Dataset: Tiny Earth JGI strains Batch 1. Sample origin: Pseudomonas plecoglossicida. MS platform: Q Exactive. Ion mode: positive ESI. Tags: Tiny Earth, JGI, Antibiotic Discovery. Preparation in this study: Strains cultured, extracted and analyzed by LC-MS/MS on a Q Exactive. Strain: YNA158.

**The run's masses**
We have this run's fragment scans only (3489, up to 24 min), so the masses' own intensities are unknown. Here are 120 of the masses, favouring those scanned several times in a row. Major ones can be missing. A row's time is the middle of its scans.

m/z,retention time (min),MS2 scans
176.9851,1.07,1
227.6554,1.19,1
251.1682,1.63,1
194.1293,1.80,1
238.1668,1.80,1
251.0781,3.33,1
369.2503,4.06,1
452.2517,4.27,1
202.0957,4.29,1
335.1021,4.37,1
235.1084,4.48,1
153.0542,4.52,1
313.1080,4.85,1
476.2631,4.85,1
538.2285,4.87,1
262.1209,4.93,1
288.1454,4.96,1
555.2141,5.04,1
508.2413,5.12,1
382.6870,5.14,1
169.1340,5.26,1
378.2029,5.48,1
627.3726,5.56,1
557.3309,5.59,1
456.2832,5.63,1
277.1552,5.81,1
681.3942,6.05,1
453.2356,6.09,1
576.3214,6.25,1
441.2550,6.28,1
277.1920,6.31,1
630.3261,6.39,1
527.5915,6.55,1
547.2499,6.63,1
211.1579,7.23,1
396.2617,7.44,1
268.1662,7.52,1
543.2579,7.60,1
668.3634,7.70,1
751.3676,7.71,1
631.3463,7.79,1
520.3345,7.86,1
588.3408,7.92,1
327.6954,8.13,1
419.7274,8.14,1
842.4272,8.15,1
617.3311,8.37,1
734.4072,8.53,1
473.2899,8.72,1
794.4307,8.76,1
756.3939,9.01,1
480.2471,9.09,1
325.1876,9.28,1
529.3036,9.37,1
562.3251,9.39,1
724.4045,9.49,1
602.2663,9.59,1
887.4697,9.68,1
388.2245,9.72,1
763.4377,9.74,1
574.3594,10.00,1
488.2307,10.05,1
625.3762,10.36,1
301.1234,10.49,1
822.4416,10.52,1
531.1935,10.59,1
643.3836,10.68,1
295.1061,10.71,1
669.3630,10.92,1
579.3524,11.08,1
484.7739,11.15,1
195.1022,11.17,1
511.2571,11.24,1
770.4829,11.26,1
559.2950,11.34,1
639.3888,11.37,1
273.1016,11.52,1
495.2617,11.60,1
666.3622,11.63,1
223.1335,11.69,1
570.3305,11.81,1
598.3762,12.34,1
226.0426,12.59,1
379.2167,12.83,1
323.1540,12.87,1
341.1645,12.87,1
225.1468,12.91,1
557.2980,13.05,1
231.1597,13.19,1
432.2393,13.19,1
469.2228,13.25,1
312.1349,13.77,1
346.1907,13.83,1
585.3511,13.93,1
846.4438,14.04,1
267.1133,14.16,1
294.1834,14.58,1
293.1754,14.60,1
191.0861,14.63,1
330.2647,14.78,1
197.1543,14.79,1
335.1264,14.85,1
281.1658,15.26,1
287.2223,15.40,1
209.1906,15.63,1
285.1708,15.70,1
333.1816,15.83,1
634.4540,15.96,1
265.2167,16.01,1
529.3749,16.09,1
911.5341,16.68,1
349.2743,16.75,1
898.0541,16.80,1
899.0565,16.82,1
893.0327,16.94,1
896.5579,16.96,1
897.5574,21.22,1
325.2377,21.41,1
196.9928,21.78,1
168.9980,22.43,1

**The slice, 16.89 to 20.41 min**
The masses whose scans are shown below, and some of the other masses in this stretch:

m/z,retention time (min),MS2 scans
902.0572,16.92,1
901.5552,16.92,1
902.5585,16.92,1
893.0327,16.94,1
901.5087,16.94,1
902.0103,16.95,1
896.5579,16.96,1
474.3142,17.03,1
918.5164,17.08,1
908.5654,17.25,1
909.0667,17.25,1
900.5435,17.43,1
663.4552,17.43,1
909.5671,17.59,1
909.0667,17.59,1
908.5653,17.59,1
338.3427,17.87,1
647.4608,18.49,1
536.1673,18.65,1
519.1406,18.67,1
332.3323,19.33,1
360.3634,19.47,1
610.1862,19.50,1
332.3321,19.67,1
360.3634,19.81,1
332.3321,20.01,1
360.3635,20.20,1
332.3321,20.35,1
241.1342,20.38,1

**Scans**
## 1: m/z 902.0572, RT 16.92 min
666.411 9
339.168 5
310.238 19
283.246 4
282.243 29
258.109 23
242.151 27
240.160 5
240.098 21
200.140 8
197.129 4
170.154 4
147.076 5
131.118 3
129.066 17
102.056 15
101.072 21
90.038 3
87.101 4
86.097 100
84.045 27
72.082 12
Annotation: Low-mass fragments fit 129.066 C5H9N2O2+, 102.056 C4H8NO2+, 101.072 C4H9N2O+, 86.097 C5H12N+, 84.045 C4H6NO+. Possible markers: 86.097 (leucine or isoleucine immonium), 84.045 (glutamate or glutamine fragment).

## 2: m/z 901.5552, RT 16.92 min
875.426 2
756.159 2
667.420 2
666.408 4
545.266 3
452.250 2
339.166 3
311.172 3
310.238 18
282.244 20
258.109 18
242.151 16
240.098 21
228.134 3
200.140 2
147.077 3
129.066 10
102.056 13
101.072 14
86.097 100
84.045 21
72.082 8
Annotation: Low-mass fragments fit 129.066 C5H9N2O2+, 102.056 C4H8NO2+, 101.072 C4H9N2O+, 86.097 C5H12N+, 84.045 C4H6NO+. Possible markers: 86.097 (leucine or isoleucine immonium), 84.045 (glutamate or glutamine fragment).

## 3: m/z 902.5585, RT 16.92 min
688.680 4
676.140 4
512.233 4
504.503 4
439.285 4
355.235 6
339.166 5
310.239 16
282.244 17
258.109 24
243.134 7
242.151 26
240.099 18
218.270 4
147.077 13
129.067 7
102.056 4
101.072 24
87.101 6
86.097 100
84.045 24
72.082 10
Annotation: Low-mass fragments fit 147.077 C5H11N2O3+, 129.067 C5H9N2O2+, 101.072 C4H9N2O+, 86.097 C5H12N+, 84.045 C4H6NO+. Possible markers: 86.097 (leucine or isoleucine immonium), 84.045 (glutamate or glutamine fragment).

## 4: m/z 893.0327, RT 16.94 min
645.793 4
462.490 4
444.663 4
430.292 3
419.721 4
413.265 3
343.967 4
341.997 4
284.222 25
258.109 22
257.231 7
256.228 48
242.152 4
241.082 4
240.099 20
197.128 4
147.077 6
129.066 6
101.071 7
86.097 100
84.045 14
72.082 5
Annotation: Low-mass fragments fit 147.077 C5H11N2O3+, 129.066 C5H9N2O2+, 101.071 C4H9N2O+, 86.097 C5H12N+, 84.045 C4H6NO+. Possible markers: 86.097 (leucine or isoleucine immonium).

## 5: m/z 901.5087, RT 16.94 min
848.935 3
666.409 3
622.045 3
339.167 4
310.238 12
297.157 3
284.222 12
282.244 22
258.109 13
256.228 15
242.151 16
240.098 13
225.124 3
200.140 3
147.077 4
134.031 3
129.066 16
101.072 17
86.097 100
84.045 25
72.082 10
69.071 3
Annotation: Low-mass fragments fit 129.066 C5H9N2O2+, 101.072 C4H9N2O+, 86.097 C5H12N+, 84.045 C4H6NO+. Possible markers: 86.097 (leucine or isoleucine immonium), 84.045 (glutamate or glutamine fragment).

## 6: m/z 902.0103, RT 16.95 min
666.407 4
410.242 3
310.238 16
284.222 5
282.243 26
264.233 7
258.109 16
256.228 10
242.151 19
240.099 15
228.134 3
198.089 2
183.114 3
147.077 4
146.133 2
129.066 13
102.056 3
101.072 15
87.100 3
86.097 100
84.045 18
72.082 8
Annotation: Low-mass fragments fit 129.066 C5H9N2O2+, 101.072 C4H9N2O+, 86.097 C5H12N+, 84.045 C4H6NO+, 72.082 C4H10N+. Possible markers: 86.097 (leucine or isoleucine immonium), 84.045 (glutamate or glutamine fragment).

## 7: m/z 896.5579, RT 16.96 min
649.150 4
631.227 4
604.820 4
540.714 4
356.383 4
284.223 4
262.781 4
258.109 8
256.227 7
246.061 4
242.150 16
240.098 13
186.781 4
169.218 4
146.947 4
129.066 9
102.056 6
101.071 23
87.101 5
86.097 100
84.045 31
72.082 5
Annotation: Low-mass fragments fit 129.066 C5H9N2O2+, 102.056 C4H8NO2+, 101.071 C4H9N2O+, 86.097 C5H12N+, 84.045 C4H6NO+. Possible markers: 86.097 (leucine or isoleucine immonium), 84.045 (glutamate or glutamine fragment).

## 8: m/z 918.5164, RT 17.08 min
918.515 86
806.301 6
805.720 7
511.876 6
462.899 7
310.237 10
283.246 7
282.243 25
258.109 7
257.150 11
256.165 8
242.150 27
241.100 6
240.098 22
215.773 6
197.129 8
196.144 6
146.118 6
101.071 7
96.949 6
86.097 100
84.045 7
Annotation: Low-mass fragments fit 146.118 C7H16NO2+, 101.071 C4H9N2O+, 86.097 C5H12N+, 84.045 C4H6NO+. Possible markers: 86.097 (leucine or isoleucine immonium).

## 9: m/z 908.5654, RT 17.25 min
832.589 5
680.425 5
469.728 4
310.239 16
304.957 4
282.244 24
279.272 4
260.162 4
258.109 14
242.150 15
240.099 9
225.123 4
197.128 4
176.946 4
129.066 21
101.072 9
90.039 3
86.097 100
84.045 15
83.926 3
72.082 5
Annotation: Low-mass fragments fit 129.066 C5H9N2O2+, 101.072 C4H9N2O+, 86.097 C5H12N+, 84.045 C4H6NO+. Possible markers: 86.097 (leucine or isoleucine immonium), 84.045 (glutamate or glutamine fragment).

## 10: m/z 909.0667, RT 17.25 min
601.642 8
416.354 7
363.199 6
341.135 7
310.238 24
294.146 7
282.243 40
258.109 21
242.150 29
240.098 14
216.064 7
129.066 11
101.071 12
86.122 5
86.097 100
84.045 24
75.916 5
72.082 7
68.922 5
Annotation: Low-mass fragments fit 129.066 C5H9N2O2+, 101.071 C4H9N2O+, 86.097 C5H12N+, 84.045 C4H6NO+. Possible markers: 86.097 (leucine or isoleucine immonium), 84.045 (glutamate or glutamine fragment).

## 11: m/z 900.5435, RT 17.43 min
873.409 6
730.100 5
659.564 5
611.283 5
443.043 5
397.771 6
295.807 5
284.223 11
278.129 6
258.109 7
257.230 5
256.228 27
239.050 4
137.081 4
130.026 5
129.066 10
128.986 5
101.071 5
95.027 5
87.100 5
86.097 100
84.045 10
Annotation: Low-mass fragments fit 129.066 C5H9N2O2+, 86.097 C5H12N+, 84.045 C4H6NO+. Possible markers: 86.097 (leucine or isoleucine immonium).

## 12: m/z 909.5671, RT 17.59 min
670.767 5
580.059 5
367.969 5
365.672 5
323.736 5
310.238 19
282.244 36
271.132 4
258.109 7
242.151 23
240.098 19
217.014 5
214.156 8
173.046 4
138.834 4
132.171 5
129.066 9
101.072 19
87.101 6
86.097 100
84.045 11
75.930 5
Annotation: Low-mass fragments fit 129.066 C5H9N2O2+, 101.072 C4H9N2O+, 86.097 C5H12N+, 84.045 C4H6NO+. Possible markers: 86.097 (leucine or isoleucine immonium).

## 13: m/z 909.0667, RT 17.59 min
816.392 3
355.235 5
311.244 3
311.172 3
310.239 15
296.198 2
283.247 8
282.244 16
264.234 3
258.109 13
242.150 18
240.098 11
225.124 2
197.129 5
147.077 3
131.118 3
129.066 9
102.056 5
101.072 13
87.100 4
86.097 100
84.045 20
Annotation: Low-mass fragments fit 129.066 C5H9N2O2+, 102.056 C4H8NO2+, 101.072 C4H9N2O+, 86.097 C5H12N+, 84.045 C4H6NO+. Possible markers: 86.097 (leucine or isoleucine immonium), 84.045 (glutamate or glutamine fragment).

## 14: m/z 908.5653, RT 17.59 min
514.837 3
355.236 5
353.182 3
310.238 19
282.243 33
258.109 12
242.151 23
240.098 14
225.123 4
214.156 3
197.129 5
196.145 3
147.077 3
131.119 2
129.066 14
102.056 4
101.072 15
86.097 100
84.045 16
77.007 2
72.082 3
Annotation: Low-mass fragments fit 129.066 C5H9N2O2+, 101.072 C4H9N2O+, 86.097 C5H12N+, 84.045 C4H6NO+. Possible markers: 86.097 (leucine or isoleucine immonium), 84.045 (glutamate or glutamine fragment).

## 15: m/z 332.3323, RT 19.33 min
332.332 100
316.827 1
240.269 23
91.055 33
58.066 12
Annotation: [M]+ of C23H42N: Benzyl-dimethyl-tetradecylammonium, CCCCCCCCCCCCCC[N+](C)(C)Cc1ccccc1, or an isomer much like it. Estimated probability 0.97. Class: Benzene and substituted derivatives.
Assigned peaks: 58.066 = C3H8N+; 91.055 = C7H7+; 240.269 = C16H34N+ (loss of C7H8); 332.332 = C23H42N+ precursor

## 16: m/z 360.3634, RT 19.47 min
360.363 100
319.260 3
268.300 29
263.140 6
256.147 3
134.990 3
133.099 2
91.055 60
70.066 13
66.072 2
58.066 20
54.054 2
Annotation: [M]+ of C25H46N: Cetalkonium, CCCCCCCCCCCCCCCC[N+](C)(C)Cc1ccccc1, or an isomer much like it. Estimated probability 0.95.
Assigned peaks: 58.066 = C3H8N+; 70.066 = C4H8N+; 91.055 = C7H7+; 268.300 = C18H38N+ (loss of C7H8); 360.363 = C25H46N+ precursor

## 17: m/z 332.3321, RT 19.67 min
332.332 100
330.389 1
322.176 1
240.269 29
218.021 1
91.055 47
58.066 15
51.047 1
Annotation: [M]+ of C23H42N: Benzyl-dimethyl-tetradecylammonium, CCCCCCCCCCCCCC[N+](C)(C)Cc1ccccc1, or an isomer much like it. Estimated probability 0.97.
Assigned peaks: 58.066 = C3H8N+; 91.055 = C7H7+; 240.269 = C16H34N+ (loss of C7H8); 332.332 = C23H42N+ precursor

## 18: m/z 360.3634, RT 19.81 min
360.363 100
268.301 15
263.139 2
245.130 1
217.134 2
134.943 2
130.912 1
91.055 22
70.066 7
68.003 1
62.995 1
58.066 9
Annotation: [M]+ of C25H46N: Cetalkonium, CCCCCCCCCCCCCCCC[N+](C)(C)Cc1ccccc1, or an isomer much like it. Estimated probability 0.95. Class: Benzene and substituted derivatives.
Assigned peaks: 58.066 = C3H8N+; 70.066 = C4H8N+; 91.055 = C7H7+; 268.301 = C18H38N+ (loss of C7H8); 360.363 = C25H46N+ precursor
Candidates for C25H46N [M]+, with the chance of each: Cetalkonium, CCCCCCCCCCCCCCCC[N+](C)(C)Cc1ccccc1: 0.45; other: 0.55

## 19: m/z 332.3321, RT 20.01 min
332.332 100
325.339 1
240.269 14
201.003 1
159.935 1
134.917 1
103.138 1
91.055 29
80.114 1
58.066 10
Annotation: [M]+ of C23H42N: Benzyl-dimethyl-tetradecylammonium, CCCCCCCCCCCCCC[N+](C)(C)Cc1ccccc1, or an isomer much like it. Estimated probability 0.96.
Assigned peaks: 58.066 = C3H8N+; 91.055 = C7H7+; 240.269 = C16H34N+ (loss of C7H8); 332.332 = C23H42N+ precursor

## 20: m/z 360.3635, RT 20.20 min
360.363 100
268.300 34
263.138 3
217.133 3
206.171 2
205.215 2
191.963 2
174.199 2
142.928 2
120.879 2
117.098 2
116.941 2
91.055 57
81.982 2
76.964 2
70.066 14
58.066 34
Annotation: [M]+ of C25H46N: Cetalkonium, CCCCCCCCCCCCCCCC[N+](C)(C)Cc1ccccc1, or an isomer much like it. Estimated probability 0.94. Class: Benzene and substituted derivatives.
Assigned peaks: 58.066 = C3H8N+; 70.066 = C4H8N+; 91.055 = C7H7+; 268.300 = C18H38N+ (loss of C7H8); 360.363 = C25H46N+ precursor

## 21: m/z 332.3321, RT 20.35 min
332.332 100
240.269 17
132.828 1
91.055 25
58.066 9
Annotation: [M]+ of C23H42N: Benzyl-dimethyl-tetradecylammonium, CCCCCCCCCCCCCC[N+](C)(C)Cc1ccccc1, or an isomer much like it. Estimated probability 0.97. Class: Benzene and substituted derivatives.
Assigned peaks: 58.066 = C3H8N+; 91.055 = C7H7+; 240.269 = C16H34N+ (loss of C7H8); 332.332 = C23H42N+ precursor

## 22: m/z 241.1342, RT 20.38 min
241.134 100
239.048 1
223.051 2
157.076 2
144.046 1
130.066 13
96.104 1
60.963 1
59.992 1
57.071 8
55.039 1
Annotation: Tentative composition C15H17N2O+. Estimated probability 0.66.
Assigned peaks: 57.071 = C4H9+ (loss of C11H8N2O); 130.066 = C9H8N+ (loss of C6H9NO); 144.046 = C9H6NO+ (loss of C6H11N); 157.076 = C10H9N2+ (loss of C5H8O); 241.134 = C15H17N2O+ precursor
Candidates for C15H16N2O [M+H]+, with the chance of each: 1-(3-methylbutanoyl)-2H-quinoline-2-carbonitrile, CC(C)CC(=O)N1c2ccccc2C=CC1C#N: 0.06; Labradorin 1, CC(C)Cc1ncc(-c2c[nH]c3ccccc23)o1: 0.06; 2-[(2S)-butan-2-yl]-5-(1H-indol-3-yl)-1,3-oxazole, CCC(C)c1ncc(-c2c[nH]c3ccccc23)o1: 0.03; other: 0.85

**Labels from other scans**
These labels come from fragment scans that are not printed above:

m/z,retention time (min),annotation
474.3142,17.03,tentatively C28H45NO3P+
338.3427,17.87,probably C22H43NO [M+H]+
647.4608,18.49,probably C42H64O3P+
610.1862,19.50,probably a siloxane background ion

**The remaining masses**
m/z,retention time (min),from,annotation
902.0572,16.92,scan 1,unassigned
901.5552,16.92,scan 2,unassigned
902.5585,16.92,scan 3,unassigned
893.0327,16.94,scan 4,unassigned
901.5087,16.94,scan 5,unassigned
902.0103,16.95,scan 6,unassigned
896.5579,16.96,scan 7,unassigned
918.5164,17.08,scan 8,unassigned
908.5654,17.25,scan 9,unassigned
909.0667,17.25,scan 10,unassigned
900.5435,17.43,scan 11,unassigned
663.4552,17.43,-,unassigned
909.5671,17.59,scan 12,unassigned
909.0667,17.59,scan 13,unassigned
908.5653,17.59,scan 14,unassigned
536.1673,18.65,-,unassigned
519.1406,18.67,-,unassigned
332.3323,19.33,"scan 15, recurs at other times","Benzyl-dimethyl-tetradecylammonium or an isomer, C23H42N [M]+, usually a lab contaminant (perhaps background, or a peak's tail)"
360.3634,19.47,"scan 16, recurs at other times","Cetalkonium or an isomer, C25H46N [M]+, usually a lab contaminant (perhaps background, or a peak's tail)"
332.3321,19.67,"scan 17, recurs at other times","Benzyl-dimethyl-tetradecylammonium or an isomer, C23H42N [M]+, usually a lab contaminant (perhaps background, or a peak's tail)"
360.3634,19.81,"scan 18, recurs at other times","Cetalkonium or an isomer, C25H46N [M]+, usually a lab contaminant (perhaps background, or a peak's tail)"
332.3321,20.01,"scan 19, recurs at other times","Benzyl-dimethyl-tetradecylammonium or an isomer, C23H42N [M]+, usually a lab contaminant (perhaps background, or a peak's tail)"
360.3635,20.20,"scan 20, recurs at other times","Cetalkonium or an isomer, C25H46N [M]+, usually a lab contaminant (perhaps background, or a peak's tail)"
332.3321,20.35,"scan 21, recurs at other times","Benzyl-dimethyl-tetradecylammonium or an isomer, C23H42N [M]+, usually a lab contaminant (perhaps background, or a peak's tail)"
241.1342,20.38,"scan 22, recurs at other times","tentatively C15H17N2O+ (perhaps background, or a peak's tail)"